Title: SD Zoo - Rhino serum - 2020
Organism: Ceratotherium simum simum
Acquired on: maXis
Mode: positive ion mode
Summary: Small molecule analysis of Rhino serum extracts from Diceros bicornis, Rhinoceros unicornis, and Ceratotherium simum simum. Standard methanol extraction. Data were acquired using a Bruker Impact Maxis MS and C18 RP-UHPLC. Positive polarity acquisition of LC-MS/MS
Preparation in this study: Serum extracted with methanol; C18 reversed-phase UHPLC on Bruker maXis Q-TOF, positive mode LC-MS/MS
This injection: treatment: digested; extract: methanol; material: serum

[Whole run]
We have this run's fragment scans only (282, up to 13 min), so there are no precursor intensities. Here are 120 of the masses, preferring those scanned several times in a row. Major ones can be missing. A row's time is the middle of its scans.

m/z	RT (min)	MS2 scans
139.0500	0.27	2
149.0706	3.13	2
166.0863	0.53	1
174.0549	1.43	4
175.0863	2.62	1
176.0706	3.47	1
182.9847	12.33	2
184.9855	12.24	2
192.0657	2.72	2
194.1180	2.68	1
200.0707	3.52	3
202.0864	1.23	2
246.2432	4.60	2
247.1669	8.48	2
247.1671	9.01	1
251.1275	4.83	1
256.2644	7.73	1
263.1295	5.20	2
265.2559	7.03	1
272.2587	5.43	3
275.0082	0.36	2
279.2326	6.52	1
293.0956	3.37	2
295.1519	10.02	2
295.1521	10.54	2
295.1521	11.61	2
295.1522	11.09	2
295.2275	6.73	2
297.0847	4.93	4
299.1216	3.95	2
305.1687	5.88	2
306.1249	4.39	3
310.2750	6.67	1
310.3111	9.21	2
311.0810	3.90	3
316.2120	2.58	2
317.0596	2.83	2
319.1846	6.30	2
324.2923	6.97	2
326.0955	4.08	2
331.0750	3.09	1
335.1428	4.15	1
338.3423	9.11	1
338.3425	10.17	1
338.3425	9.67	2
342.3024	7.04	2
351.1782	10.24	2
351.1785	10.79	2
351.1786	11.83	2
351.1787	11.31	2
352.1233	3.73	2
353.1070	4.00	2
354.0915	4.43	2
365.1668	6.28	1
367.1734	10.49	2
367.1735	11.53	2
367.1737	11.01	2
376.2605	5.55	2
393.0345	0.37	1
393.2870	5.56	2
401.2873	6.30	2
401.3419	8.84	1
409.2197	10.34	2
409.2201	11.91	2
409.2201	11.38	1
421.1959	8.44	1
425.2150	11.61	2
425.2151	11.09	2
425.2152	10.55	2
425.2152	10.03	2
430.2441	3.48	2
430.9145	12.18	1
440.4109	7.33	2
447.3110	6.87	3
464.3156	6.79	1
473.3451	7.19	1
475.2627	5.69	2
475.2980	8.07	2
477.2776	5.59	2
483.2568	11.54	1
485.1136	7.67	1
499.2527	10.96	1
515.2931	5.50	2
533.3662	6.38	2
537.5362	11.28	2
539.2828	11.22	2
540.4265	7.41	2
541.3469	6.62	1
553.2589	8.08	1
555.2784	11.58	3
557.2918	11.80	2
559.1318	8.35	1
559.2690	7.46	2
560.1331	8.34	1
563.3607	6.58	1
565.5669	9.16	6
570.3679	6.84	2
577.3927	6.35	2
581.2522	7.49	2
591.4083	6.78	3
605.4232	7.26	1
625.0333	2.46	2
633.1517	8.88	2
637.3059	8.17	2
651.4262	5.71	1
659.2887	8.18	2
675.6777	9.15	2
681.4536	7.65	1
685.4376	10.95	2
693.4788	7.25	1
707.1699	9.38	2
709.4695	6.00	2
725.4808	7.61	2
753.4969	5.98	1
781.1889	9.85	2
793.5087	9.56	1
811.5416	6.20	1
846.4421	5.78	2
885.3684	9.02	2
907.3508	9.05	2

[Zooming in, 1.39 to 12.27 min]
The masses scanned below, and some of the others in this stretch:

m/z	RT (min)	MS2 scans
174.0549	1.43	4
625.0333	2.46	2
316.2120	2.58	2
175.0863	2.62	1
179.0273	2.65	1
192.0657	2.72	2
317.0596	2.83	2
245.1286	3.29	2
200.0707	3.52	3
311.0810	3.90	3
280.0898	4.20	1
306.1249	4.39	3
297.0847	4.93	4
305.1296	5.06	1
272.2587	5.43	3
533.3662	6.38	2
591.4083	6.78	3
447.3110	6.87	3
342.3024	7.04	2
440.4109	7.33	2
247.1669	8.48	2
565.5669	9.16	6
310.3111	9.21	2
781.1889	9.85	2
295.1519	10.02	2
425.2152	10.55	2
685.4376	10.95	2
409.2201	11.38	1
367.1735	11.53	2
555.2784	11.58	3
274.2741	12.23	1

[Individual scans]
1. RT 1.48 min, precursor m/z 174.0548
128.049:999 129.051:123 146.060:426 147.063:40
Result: Ion formula C10H8NO2+; adduct and structure open. Estimated probability 1.00. Class: Indoles and derivatives.

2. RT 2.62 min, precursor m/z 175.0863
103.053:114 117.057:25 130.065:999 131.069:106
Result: Likely formula C10H10N2O ([M+H]+, ion C10H11N2O+). Estimated probability 0.99. Class: Indoles and derivatives.
Possible structures for C10H10N2O [M+H]+ (probability):
  indole-3-acetamide, NC(=O)Cc1c[nH]c2ccccc12: 32%
  N-(1H-indol-3-ylmethyl)formamide, O=CNCc1c[nH]c2ccccc12: 7%
  not listed: 61%

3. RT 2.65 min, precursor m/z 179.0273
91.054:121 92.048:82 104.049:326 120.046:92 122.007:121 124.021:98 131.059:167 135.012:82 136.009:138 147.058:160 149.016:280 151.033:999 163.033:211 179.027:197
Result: Ion formula C8H7N2OS+; adduct and structure open. Another ion of the same compound would help confirm this. Estimated probability 0.94.

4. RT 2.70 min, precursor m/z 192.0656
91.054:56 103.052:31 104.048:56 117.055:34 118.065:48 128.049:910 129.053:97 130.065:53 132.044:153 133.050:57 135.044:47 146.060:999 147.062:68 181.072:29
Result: C10H9NO3, seen as [M+H]+. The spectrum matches (2-oxo-2,3-dihydro-1H-indol-3-yl)acetic acid, c1cccc2c1C(CC(=O)O)C(O)=N2 (MSI level 2). Ambiguous: 2-oxo-1,2,3,4-tetrahydroquinoline-4-carboxylic acid (O=C1CC(C(=O)O)c2ccccc2N1) fits too.

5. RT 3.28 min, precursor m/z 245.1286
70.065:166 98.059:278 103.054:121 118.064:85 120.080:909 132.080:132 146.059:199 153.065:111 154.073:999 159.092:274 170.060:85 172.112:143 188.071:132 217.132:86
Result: Ion formula C14H17N2O2+; adduct and structure open. Estimated probability 1.00.

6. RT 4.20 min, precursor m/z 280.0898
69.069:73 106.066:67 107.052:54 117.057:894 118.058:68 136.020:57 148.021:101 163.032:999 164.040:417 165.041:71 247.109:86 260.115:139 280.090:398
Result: Likely formula C16H13N3S ([M+H]+, ion C16H14N3S+). Estimated probability 0.96. Class: Thioethers.

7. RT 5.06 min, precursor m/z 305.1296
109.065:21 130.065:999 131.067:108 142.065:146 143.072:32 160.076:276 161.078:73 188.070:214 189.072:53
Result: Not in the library, but it fragments like Fusarindole B (OCC(O)C(c1c[nH]c2ccccc12)c1c[nH]c2ccccc12) offset by -2.0157 = -H2. Likely C19H16N2O2, observed as [M+H]+. The link is tentative.

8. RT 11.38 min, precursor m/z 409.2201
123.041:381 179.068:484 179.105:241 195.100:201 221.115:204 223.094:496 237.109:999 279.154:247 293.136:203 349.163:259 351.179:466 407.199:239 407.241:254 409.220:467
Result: Candidate ion formulas, none certain: C20H34NaO7+ 0.14.

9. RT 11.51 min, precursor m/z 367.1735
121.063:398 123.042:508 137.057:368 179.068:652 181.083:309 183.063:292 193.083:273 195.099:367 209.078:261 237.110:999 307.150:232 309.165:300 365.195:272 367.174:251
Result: Neutral losses: C2H4O2 to 307.150. Likely formula C17H28O7 ([M+Na]+, ion C17H28NaO7+). A better scan would help confirm this. Estimated probability 0.79.

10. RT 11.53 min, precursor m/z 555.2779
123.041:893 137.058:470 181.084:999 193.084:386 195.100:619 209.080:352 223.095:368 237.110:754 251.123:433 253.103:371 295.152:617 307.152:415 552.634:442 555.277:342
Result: Candidate ion formulas, none certain: C26H44NaO11+ 0.14.

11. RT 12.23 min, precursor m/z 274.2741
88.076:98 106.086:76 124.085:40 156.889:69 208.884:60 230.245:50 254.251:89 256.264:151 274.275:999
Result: Ion formula C16H36NO2+; adduct and structure open. Estimated probability 1.00.
Possible structures (probability):
  Palmitic acid, CCCCCCCCCCCCCCCC(=O)O as [M+NH4]+: 22%
  Lauryldiethanolamine, CCCCCCCCCCCCN(CCO)CCO as [M+H]+: 12%
  not listed: 66%

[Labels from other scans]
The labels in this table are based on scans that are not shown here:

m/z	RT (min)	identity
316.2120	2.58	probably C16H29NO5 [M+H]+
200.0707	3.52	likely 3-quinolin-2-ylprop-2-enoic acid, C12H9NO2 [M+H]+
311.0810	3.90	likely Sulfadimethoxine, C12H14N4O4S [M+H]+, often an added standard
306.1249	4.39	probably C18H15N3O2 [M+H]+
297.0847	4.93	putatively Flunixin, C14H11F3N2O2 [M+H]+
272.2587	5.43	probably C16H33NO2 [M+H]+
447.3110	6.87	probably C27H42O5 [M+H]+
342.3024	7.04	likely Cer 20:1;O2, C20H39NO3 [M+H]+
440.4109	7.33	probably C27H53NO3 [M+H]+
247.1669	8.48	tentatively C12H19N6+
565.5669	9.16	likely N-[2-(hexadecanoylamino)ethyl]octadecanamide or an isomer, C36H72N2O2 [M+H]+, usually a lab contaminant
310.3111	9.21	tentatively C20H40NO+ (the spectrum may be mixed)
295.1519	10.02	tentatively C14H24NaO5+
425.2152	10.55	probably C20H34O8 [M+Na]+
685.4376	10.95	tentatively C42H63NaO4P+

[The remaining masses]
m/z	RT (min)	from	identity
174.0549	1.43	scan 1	C10H8NO2+
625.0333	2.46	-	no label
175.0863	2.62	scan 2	probably C10H10N2O [M+H]+
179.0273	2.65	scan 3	probably C8H7N2OS+
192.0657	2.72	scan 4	putatively (2-oxo-2,3-dihydro-1H-indol-3-yl)acetic acid or an isomer, C10H9NO3 [M+H]+
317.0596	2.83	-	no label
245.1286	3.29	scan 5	C14H17N2O2+
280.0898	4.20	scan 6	probably C16H13N3S [M+H]+
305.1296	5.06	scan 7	probably C19H16N2O2 [M+H]+
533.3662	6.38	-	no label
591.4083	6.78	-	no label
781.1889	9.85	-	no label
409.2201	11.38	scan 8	no label
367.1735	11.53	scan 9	probably C17H28O7 [M+Na]+
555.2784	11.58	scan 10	no label
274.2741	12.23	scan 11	C16H36NO2+